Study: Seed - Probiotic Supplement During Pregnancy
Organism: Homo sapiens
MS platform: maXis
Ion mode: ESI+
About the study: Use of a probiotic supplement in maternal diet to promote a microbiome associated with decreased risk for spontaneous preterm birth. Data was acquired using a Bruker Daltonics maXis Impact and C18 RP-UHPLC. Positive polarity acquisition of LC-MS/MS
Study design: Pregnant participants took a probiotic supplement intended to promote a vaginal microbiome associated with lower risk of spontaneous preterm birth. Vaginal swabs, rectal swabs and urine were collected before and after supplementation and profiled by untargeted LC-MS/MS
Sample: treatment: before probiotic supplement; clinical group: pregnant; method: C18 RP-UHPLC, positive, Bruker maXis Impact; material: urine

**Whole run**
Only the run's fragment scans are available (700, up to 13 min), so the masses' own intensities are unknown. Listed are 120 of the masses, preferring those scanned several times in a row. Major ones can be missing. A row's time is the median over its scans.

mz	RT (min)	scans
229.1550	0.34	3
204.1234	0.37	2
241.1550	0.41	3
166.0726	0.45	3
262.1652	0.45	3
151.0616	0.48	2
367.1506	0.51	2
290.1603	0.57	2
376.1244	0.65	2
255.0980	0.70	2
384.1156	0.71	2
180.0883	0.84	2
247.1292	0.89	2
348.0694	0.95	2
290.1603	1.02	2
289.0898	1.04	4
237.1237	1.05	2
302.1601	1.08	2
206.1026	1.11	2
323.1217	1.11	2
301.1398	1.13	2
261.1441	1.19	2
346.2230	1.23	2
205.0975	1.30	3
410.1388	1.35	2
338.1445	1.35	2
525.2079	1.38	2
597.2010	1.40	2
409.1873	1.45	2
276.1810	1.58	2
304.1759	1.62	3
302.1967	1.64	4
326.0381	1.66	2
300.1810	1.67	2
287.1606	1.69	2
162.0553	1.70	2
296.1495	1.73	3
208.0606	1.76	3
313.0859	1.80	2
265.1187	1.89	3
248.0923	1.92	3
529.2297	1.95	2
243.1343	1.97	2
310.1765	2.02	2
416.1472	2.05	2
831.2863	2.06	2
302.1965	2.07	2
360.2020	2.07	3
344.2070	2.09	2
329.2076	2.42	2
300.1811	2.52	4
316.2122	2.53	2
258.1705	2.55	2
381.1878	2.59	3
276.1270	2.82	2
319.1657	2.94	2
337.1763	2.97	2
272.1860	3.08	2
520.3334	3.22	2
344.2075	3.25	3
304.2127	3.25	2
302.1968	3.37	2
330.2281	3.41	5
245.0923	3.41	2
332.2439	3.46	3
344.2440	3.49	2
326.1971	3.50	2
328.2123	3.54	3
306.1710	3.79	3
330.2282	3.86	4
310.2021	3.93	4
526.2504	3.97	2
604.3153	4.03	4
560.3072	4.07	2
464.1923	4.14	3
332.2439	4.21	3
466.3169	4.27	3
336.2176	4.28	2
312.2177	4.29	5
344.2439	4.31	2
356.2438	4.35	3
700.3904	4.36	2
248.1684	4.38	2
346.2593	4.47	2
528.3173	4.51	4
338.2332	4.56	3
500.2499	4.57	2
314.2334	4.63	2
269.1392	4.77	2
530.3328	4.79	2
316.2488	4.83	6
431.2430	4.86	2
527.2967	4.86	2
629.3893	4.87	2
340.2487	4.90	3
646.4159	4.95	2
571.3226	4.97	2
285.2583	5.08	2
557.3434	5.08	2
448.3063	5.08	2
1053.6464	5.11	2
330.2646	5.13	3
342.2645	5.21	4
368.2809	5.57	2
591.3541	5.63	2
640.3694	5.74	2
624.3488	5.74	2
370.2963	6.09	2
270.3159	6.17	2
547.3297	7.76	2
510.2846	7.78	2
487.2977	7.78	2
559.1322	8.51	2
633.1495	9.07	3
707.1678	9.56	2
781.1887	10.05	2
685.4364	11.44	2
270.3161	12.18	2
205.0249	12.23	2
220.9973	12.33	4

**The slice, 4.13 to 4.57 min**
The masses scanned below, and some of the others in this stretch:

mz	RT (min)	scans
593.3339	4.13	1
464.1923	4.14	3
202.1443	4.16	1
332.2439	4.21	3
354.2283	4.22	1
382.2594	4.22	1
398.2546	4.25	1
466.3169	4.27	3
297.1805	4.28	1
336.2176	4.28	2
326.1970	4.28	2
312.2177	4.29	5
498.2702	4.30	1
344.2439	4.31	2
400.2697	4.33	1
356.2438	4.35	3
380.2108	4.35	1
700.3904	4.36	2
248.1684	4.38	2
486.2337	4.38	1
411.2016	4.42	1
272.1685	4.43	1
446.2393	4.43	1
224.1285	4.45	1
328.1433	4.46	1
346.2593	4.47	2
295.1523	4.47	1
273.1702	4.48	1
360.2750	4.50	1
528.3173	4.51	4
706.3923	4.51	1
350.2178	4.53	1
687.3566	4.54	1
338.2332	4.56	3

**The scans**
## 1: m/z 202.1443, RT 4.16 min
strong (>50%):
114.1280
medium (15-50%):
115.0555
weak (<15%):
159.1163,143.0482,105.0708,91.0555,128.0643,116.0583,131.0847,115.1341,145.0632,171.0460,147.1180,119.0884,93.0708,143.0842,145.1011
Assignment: Best ion formula, uncertain: C10H20NO3+. This spectrum alone may not be enough to confirm it.
Chance of each structure for C10H19NO3 [M+H]+: N-Acetylaminooctanoic acid, CCCCCCC(NC(C)=O)C(=O)O (0.46) | not listed (0.54)
Peaks: m/z 105.0708 C8H9+ | m/z 114.1280 C7H16N+ (C3H4O3 lost)

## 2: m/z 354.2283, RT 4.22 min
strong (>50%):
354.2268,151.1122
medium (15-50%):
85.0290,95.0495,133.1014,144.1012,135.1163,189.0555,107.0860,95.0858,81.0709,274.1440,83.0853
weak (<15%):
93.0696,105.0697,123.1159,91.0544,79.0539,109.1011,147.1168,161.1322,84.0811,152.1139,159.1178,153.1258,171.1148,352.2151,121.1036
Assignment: Level 3: CAR 12:3;O | C19H31NO5 | [M+H]+.
Peaks: m/z 79.0539 C6H7+ | m/z 81.0709 C6H9+ | m/z 83.0853 C6H11+ | m/z 84.0811 C5H10N+ | m/z 85.0290 C4H5O2+ | m/z 91.0544 C7H7+ | m/z 93.0696 C7H9+ | m/z 95.0495 C6H7O+ | m/z 95.0858 C7H11+ | m/z 105.0697 C8H9+ | m/z 107.0860 C8H11+ | m/z 109.1011 C8H13+ | m/z 133.1014 C10H13+ | m/z 135.1163 C10H15+ | m/z 144.1012 C7H14NO2+ | m/z 147.1168 C11H15+ | m/z 151.1122 C10H15O+ | m/z 159.1178 C12H15+ (C7H17NO5 lost) | m/z 161.1322 C12H17+ (C7H15NO5 lost) | m/z 189.0555 C11H9O3+ | m/z 274.1440 C16H20NO3+ | m/z 354.2268 C19H32NO5+ (precursor)

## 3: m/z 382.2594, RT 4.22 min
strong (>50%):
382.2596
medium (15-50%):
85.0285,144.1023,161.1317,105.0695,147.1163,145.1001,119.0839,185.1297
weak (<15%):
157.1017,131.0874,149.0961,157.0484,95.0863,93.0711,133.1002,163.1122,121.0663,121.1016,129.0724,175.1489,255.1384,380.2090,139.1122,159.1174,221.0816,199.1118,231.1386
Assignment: [M+H]+ of CAR 14:3;O, C21H35NO5 (rule-based lipid annotation).
Peaks: m/z 85.0285 C4H5O2+ | m/z 95.0863 C7H11+ | m/z 105.0695 C8H9+ | m/z 121.1016 C9H13+ | m/z 139.1122 C9H15O+ | m/z 144.1023 C7H14NO2+ | m/z 147.1163 C11H15+ | m/z 149.0961 C10H13O+ | m/z 157.1017 C12H13+ | m/z 159.1174 C12H15+ | m/z 163.1122 C11H15O+ | m/z 175.1489 C13H19+ | m/z 199.1118 C14H15O+ | m/z 382.2596 C21H36NO5+ (precursor)

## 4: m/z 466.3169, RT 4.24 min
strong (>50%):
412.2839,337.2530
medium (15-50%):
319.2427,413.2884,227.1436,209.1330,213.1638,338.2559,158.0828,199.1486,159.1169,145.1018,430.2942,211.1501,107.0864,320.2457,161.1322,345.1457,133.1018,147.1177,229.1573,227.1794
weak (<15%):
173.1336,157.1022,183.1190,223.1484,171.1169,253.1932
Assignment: The ion is C26H44NO6+.
Peaks: m/z 107.0864 C8H11+ | m/z 133.1018 C10H13+ | m/z 145.1018 C11H13+ | m/z 147.1177 C11H15+ | m/z 157.1022 C12H13+ | m/z 159.1169 C12H15+ | m/z 161.1322 C12H17+ | m/z 171.1169 C13H15+ | m/z 173.1336 C13H17+ | m/z 199.1486 C15H19+ | m/z 209.1330 C16H17+ | m/z 213.1638 C16H21+ | m/z 223.1484 C17H19+ | m/z 227.1436 C16H19O+ | m/z 227.1794 C17H23+ | m/z 319.2427 C24H31+ | m/z 337.2530 C24H33O+

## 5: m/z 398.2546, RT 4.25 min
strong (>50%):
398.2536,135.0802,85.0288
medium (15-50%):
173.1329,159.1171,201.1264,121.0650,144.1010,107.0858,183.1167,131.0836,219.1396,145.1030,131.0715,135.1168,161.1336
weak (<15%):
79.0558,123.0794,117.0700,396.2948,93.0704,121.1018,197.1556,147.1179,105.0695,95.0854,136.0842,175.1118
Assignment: Lipid: CAR 14:3;O2 (C21H35NO6, [M+H]+).
Peaks: m/z 85.0288 C4H5O2+ | m/z 93.0704 C7H9+ | m/z 95.0854 C7H11+ | m/z 105.0695 C8H9+ | m/z 107.0858 C8H11+ | m/z 117.0700 C9H9+ | m/z 121.0650 C8H9O+ | m/z 121.1018 C9H13+ | m/z 131.0715 C6H11O3+ | m/z 135.0802 C9H11O+ | m/z 135.1168 C10H15+ | m/z 147.1179 C11H15+ | m/z 159.1171 C12H15+ | m/z 161.1336 C12H17+ | m/z 173.1329 C13H17+ | m/z 175.1118 C12H15O+ | m/z 183.1167 C14H15+ | m/z 398.2536 C21H36NO6+ (precursor)

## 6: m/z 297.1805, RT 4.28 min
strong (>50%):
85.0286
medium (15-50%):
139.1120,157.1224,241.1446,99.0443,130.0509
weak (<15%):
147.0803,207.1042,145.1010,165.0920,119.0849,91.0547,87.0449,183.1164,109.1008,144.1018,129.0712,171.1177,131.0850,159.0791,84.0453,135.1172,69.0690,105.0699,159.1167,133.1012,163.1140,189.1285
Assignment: Fragments with one fitting formula: 157.1224 C9H17O2+, 147.0803 C10H11O+, 145.1010 C11H13+, 139.1120 C9H15O+, 99.0443 C5H7O2+, 91.0547 C7H7+, 85.0286 C4H5O2+. Tentative formulas, best first: C15H25N2O4+, score 0.14. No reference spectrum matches.

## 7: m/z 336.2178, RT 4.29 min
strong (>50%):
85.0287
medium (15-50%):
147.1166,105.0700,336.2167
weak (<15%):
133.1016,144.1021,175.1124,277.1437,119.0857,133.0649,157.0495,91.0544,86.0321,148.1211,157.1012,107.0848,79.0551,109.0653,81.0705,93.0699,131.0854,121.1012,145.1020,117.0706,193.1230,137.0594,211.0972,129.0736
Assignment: Tentatively the lipid CAR 12:4 (C19H29NO4, [M+H]+).
Peaks: m/z 85.0287 C4H5O2+ | m/z 91.0544 C7H7+ | m/z 105.0700 C8H9+ | m/z 119.0857 C9H11+ | m/z 133.0649 C9H9O+ | m/z 133.1016 C10H13+ | m/z 144.1021 C7H14NO2+ (C12H16O2 lost) | m/z 147.1166 C11H15+ (C8H15NO4 lost) | m/z 157.0495 C7H9O4+ (C12H21N lost) | m/z 175.1124 C12H15O+ (C7H15NO3 lost) | m/z 277.1437 C16H21O4+ (C3H9N lost) | m/z 336.2167 C19H30NO4+ (precursor)

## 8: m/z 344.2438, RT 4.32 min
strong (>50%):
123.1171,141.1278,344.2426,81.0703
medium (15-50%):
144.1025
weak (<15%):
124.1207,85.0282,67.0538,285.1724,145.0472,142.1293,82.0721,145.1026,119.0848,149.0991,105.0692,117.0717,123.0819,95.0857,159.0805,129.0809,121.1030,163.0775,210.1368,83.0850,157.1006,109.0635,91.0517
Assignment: Ion C18H34NO5+, likely [M+H]+ of C18H33NO5; structure open.
Peaks: m/z 67.0538 C5H7+ | m/z 81.0703 C6H9+ | m/z 85.0282 C4H5O2+ | m/z 105.0692 C8H9+ | m/z 119.0848 C9H11+ | m/z 123.1171 C9H15+ | m/z 141.1278 C9H17O+ | m/z 144.1025 C7H14NO2+ | m/z 344.2426 C18H34NO5+ (precursor)

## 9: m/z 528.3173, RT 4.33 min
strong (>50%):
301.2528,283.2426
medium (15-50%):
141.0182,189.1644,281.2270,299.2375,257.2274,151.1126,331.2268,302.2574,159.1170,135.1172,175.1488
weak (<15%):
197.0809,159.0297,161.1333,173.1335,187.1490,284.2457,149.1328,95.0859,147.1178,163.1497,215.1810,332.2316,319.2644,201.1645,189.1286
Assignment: Ion C27H46NO9+, likely [M+NH4]+ of C27H42O9; structure open.
Peaks: m/z 95.0859 C7H11+ | m/z 135.1172 C10H15+ | m/z 141.0182 C6H5O4+ | m/z 147.1178 C11H15+ | m/z 149.1328 C11H17+ | m/z 151.1126 C10H15O+ | m/z 159.0297 C6H7O5+ | m/z 159.1170 C12H15+ | m/z 161.1333 C12H17+ | m/z 173.1335 C13H17+ | m/z 175.1488 C13H19+ | m/z 187.1490 C14H19+ | m/z 189.1286 C13H17O+ | m/z 189.1644 C14H21+ | m/z 197.0809 C10H13O4+ | m/z 201.1645 C15H21+ | m/z 257.2274 C19H29+ | m/z 281.2270 C21H29+ | m/z 283.2426 C21H31+ | m/z 299.2375 C21H31O+ | m/z 301.2528 C21H33O+ | m/z 319.2644 C21H35O2+ | m/z 331.2268 C21H31O3+ (C6H15NO6 lost)

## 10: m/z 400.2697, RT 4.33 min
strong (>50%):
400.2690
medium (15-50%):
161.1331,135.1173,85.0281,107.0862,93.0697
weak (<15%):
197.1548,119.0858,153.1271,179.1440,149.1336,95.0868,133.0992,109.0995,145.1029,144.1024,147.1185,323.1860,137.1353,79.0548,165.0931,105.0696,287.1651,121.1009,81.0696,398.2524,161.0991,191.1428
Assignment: acylcarnitine; CAR 14:2;O2; C21H37NO6; [M+H]+. The places of the oxygens and of any double bond are not determined.
Peaks: m/z 79.0548 C6H7+ | m/z 81.0696 C6H9+ | m/z 85.0281 C4H5O2+ | m/z 93.0697 C7H9+ | m/z 105.0696 C8H9+ | m/z 107.0862 C8H11+ | m/z 119.0858 C9H11+ | m/z 121.1009 C9H13+ | m/z 135.1173 C10H15+ | m/z 144.1024 C7H14NO2+ | m/z 149.1336 C11H17+ | m/z 153.1271 C10H17O+ | m/z 161.1331 C12H17+ | m/z 179.1440 C12H19O+ | m/z 191.1428 C13H19O+ | m/z 197.1548 C12H21O2+ | m/z 287.1651 C18H23O3+ | m/z 323.1860 C18H27O5+ | m/z 400.2690 C21H38NO6+ (precursor)

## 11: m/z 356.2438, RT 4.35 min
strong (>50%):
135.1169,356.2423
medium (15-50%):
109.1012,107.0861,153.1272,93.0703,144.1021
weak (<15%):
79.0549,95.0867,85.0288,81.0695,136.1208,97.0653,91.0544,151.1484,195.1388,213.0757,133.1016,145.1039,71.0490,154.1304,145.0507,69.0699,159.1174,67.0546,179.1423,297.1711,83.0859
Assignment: Ion C19H34NO5+, likely [M+H]+ of C19H33NO5; structure open.
Peaks: m/z 69.0699 C5H9+ | m/z 71.0490 C4H7O+ | m/z 79.0549 C6H7+ | m/z 81.0695 C6H9+ | m/z 85.0288 C4H5O2+ | m/z 91.0544 C7H7+ | m/z 93.0703 C7H9+ | m/z 97.0653 C6H9O+ | m/z 107.0861 C8H11+ | m/z 109.1012 C8H13+ | m/z 133.1016 C10H13+ | m/z 135.1169 C10H15+ | m/z 144.1021 C7H14NO2+ | m/z 145.0507 C6H9O4+ | m/z 151.1484 C11H19+ | m/z 153.1272 C10H17O+ | m/z 195.1388 C12H19O2+ (C7H15NO3 lost) | m/z 213.0757 C10H13O5+ (C9H21N lost) | m/z 356.2423 C19H34NO5+ (precursor)

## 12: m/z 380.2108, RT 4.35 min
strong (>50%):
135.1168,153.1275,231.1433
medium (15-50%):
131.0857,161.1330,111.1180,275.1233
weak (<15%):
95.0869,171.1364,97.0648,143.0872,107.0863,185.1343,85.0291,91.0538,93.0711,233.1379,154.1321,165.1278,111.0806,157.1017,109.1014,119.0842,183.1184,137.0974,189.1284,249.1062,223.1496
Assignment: Fragments with one fitting formula: 165.1278 C11H17O+, 161.1330 C12H17+, 157.1017 C12H13+, 153.1275 C10H17O+, 135.1168 C10H15+, 131.0857 C10H11+, 111.0806 C7H11O+, 109.1014 C8H13+, 97.0648 C6H9O+. No formula scored well. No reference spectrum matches.

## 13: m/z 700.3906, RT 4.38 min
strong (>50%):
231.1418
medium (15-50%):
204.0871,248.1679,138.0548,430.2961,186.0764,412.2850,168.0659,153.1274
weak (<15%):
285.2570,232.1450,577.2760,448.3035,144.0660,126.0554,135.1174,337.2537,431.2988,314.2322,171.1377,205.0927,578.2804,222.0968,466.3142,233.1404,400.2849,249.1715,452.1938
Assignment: Ion C35H58NO13+, likely [M+H]+ of C35H57NO13; structure open. A better scan would help confirm this.
Peaks: m/z 126.0554 C6H8NO2+ | m/z 135.1174 C10H15+ | m/z 138.0548 C7H8NO2+ | m/z 144.0660 C6H10NO3+ | m/z 153.1274 C10H17O+ | m/z 168.0659 C8H10NO3+ | m/z 171.1377 C10H19O2+ | m/z 186.0764 C8H12NO4+ | m/z 204.0871 C8H14NO5+ | m/z 222.0968 C8H16NO6+ | m/z 314.2322 C17H32NO4+ | m/z 337.2537 C24H33O+ | m/z 400.2849 C25H38NO3+ | m/z 412.2850 C26H38NO3+ | m/z 430.2961 C26H40NO4+ | m/z 578.2804 C26H44NO13+ (C9H14 lost)

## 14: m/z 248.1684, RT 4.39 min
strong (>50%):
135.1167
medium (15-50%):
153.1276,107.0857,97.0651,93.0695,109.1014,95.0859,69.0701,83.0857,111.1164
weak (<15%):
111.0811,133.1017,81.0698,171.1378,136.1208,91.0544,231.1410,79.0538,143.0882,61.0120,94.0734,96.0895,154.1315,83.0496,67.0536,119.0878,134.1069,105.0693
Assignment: Tentative formulas, best first: C12H26NO2S+, score 0.86. The first would be C12H25NO2S as [M+H]+. Assuming C12H26NO2S+: peaks explained: 231.1410 C12H23O2S+, 171.1378 C10H19O2+, 153.1276 C10H17O+, 143.0882 C8H15S+, 135.1167 C10H15+, 133.1017 C10H13+, 111.1164 C8H15+, 111.0811 C7H11O+, 109.1014 C8H13+, 107.0857 C8H11+, 97.0651 C6H9O+, 95.0859 C7H11+, 93.0695 C7H9+, 91.0544 C7H7+, 83.0857 C6H11+, 81.0698 C6H9+, 79.0538 C6H7+, 69.0701 C5H9+. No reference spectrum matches.

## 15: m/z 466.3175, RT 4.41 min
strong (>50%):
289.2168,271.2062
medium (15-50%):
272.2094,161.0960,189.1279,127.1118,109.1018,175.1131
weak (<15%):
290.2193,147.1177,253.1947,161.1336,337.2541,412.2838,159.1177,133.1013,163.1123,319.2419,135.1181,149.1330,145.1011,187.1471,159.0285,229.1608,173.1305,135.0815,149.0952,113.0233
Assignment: Best ion formula, uncertain: C26H44NO6+.
Peaks: m/z 109.1018 C8H13+ | m/z 113.0233 C5H5O3+ | m/z 127.1118 C8H15O+ | m/z 133.1013 C10H13+ | m/z 135.0815 C9H11O+ | m/z 145.1011 C11H13+ | m/z 147.1177 C11H15+ | m/z 149.1330 C11H17+ | m/z 159.0285 C6H7O5+ | m/z 159.1177 C12H15+ | m/z 161.0960 C11H13O+ | m/z 161.1336 C12H17+ | m/z 163.1123 C11H15O+ | m/z 189.1279 C13H17O+ | m/z 253.1947 C19H25+ | m/z 271.2062 C19H27O+ (C7H17NO5 lost) | m/z 289.2168 C19H29O2+ (C7H15NO4 lost) | m/z 319.2419 C24H31+ | m/z 337.2541 C24H33O+

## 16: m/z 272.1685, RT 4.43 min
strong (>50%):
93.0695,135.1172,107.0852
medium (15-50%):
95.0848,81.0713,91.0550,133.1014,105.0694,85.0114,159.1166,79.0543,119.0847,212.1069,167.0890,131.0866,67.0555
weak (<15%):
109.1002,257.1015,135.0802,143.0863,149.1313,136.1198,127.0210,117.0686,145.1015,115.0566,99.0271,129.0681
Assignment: Fragments with one fitting formula: 135.1172 C10H15+, 107.0852 C8H11+, 79.0543 C6H7+. No formula scored well. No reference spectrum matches.

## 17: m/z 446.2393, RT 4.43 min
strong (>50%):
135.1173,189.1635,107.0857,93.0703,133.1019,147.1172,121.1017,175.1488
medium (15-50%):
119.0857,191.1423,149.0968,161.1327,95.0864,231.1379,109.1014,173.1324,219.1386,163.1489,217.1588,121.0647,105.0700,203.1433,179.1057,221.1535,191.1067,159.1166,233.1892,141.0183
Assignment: Ion C21H36NO9+, likely [M+NH4]+ of C21H32O9; structure open.
Peaks: m/z 93.0703 C7H9+ | m/z 95.0864 C7H11+ | m/z 105.0700 C8H9+ | m/z 107.0857 C8H11+ | m/z 109.1014 C8H13+ | m/z 119.0857 C9H11+ | m/z 121.0647 C8H9O+ | m/z 121.1017 C9H13+ | m/z 133.1019 C10H13+ | m/z 135.1173 C10H15+ | m/z 141.0183 C6H5O4+ | m/z 147.1172 C11H15+ | m/z 149.0968 C10H13O+ | m/z 159.1166 C12H15+ | m/z 161.1327 C12H17+ | m/z 163.1489 C12H19+ | m/z 173.1324 C13H17+ | m/z 175.1488 C13H19+ | m/z 189.1635 C14H21+ | m/z 191.1067 C12H15O2+ | m/z 203.1433 C14H19O+ | m/z 217.1588 C15H21O+ | m/z 219.1386 C14H19O2+ | m/z 221.1535 C14H21O2+ | m/z 231.1379 C15H19O2+

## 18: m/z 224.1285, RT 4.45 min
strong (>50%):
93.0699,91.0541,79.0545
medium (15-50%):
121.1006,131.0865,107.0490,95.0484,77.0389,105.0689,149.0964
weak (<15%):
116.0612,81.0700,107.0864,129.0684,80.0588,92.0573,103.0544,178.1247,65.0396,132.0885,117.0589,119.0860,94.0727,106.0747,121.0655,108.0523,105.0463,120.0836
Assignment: The ion is C12H18NO3+.
Peaks: m/z 65.0396 C5H5+ (C7H13NO3 lost) | m/z 77.0389 C6H5+ (C6H13NO3 lost) | m/z 79.0545 C6H7+ (C6H11NO3 lost) | m/z 81.0700 C6H9+ (C6H9NO3 lost) | m/z 91.0541 C7H7+ (C5H11NO3 lost) | m/z 93.0699 C7H9+ (C5H9NO3 lost) | m/z 95.0484 C6H7O+ (C6H11NO2 lost) | m/z 103.0544 C8H7+ (C4H11NO3 lost) | m/z 107.0490 C7H7O+ (C5H11NO2 lost) | m/z 107.0864 C8H11+ (C4H7NO3 lost) | m/z 119.0860 C9H11+ (C3H7NO3 lost) | m/z 121.0655 C8H9O+ (C4H9NO2 lost) | m/z 121.1006 C9H13+ (C3H5NO3 lost) | m/z 131.0865 C10H11+ (C2H7NO3 lost) | m/z 149.0964 C10H13O+ (C2H5NO2 lost)

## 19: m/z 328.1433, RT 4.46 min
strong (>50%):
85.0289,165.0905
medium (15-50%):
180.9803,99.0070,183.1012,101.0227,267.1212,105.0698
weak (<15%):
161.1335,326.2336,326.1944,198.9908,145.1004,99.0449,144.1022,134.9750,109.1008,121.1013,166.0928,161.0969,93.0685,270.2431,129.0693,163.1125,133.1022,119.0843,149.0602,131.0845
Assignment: Fragments with one fitting formula: 163.1125 C11H15O+, 144.1022 C7H14NO2+, 121.1013 C9H13+, 105.0698 C8H9+, 85.0289 C4H5O2+. No formula scored well. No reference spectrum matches.

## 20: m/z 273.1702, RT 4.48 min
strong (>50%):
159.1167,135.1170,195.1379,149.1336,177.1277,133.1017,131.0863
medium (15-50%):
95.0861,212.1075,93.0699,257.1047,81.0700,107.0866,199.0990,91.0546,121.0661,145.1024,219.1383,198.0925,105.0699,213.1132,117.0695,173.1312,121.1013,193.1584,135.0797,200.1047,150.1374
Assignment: Tentatively the lipid FA 14:2;O3 (C14H24O5, [M+H]+).
Peaks: m/z 81.0700 C6H9+ (C8H16O5 lost) | m/z 91.0546 C7H7+ | m/z 93.0699 C7H9+ (C7H16O5 lost) | m/z 95.0861 C7H11+ (C7H14O5 lost) | m/z 105.0699 C8H9+ | m/z 107.0866 C8H11+ (C6H14O5 lost) | m/z 117.0695 C9H9+ | m/z 121.1013 C9H13+ (C5H12O5 lost) | m/z 131.0863 C10H11+ | m/z 133.1017 C10H13+ | m/z 135.0797 C9H11O+ | m/z 135.1170 C10H15+ (C4H10O5 lost) | m/z 145.1024 C11H13+ | m/z 149.1336 C11H17+ (C3H8O5 lost) | m/z 159.1167 C12H15+ | m/z 177.1277 C12H17O+ | m/z 193.1584 C13H21O+ (CH4O4 lost) | m/z 195.1379 C12H19O2+ (C2H6O3 lost) | m/z 219.1383 C14H19O2+ (3 H2O lost)

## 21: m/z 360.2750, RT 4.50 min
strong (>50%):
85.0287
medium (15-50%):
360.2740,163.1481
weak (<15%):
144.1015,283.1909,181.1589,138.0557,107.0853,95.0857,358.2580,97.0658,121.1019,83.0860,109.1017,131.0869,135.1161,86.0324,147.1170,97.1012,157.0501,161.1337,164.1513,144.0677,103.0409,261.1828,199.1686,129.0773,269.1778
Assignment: CAR 12:0;O, C19H37NO5, [M+H]+; acylcarnitine by its class-specific fragments.
Peaks: m/z 83.0860 C6H11+ | m/z 85.0287 C4H5O2+ | m/z 95.0857 C7H11+ | m/z 97.0658 C6H9O+ | m/z 107.0853 C8H11+ | m/z 109.1017 C8H13+ | m/z 121.1019 C9H13+ | m/z 138.0557 C7H8NO2+ | m/z 144.1015 C7H14NO2+ | m/z 163.1481 C12H19+ | m/z 181.1589 C12H21O+ (C7H17NO4 lost) | m/z 283.1909 C16H27O4+ | m/z 360.2740 C19H38NO5+ (precursor)

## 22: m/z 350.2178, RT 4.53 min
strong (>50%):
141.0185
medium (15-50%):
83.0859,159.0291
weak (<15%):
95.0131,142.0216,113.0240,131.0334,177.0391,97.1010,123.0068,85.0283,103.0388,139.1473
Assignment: Ion C16H32NO7+, likely [M+NH4]+ of C16H28O7; structure open.
Chance of each structure for C16H28O7 [M+NH4]+: CC1CCC(C(C)C)C(OC2OC(C(=O)O)C(O)C(O)C2O)C1 (0.27) | not listed (0.73)
Peaks: m/z 83.0859 C6H11+ | m/z 95.0131 C5H3O2+ | m/z 113.0240 C5H5O3+ | m/z 131.0334 C5H7O4+ | m/z 141.0185 C6H5O4+ | m/z 159.0291 C6H7O5+ | m/z 177.0391 C6H9O6+ (C10H23NO lost)

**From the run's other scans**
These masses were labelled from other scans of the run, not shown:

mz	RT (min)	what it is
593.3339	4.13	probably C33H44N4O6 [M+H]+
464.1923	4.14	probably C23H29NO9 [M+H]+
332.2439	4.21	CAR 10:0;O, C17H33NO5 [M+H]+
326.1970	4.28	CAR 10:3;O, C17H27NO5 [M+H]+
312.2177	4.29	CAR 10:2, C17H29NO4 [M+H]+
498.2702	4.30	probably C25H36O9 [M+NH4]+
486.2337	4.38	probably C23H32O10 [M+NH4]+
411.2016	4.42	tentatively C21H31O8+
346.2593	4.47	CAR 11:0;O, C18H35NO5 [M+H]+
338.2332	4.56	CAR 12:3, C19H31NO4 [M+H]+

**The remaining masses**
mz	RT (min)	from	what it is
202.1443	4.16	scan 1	tentatively C10H20NO3+
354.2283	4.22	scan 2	CAR 12:3;O, C19H31NO5 [M+H]+
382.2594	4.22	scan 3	CAR 14:3;O, C21H35NO5 [M+H]+
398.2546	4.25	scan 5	CAR 14:3;O2, C21H35NO6 [M+H]+
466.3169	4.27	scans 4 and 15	C26H44NO6+
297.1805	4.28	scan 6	not assigned
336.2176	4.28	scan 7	tentatively CAR 12:4, C19H29NO4 [M+H]+
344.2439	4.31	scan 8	probably C18H33NO5 [M+H]+
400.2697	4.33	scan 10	CAR 14:2;O2, C21H37NO6 [M+H]+
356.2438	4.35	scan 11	probably C19H33NO5 [M+H]+
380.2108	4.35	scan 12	not assigned
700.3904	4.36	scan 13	probably C35H57NO13 [M+H]+
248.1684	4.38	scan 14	not assigned
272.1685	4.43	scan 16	not assigned
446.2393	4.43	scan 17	probably C21H32O9 [M+NH4]+
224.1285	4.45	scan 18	C12H18NO3+
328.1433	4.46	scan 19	not assigned
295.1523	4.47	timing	probably [M+Na]+ of the molecule that gives 273.1702 (tentatively FA 14:2;O3)
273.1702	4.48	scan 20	tentatively FA 14:2;O3, C14H24O5 [M+H]+
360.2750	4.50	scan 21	CAR 12:0;O, C19H37NO5 [M+H]+
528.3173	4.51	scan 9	probably C27H42O9 [M+NH4]+
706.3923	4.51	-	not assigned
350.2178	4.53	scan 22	probably C16H28O7 [M+NH4]+
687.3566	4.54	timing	probably [2M+Na]+ of the molecule that gives 350.2178 (C16H28O7)

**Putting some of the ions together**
- At 4.48 min, 2 masses probably come from one molecule, tentatively FA 14:2;O3 (C14H24O5): 273.1702 [M+H]+ and 295.1523 [M+Na]+.
- At 4.53 min, 2 masses probably come from one molecule, C16H28O7: 350.2178 [M+NH4]+ and 687.3566 [2M+Na]+.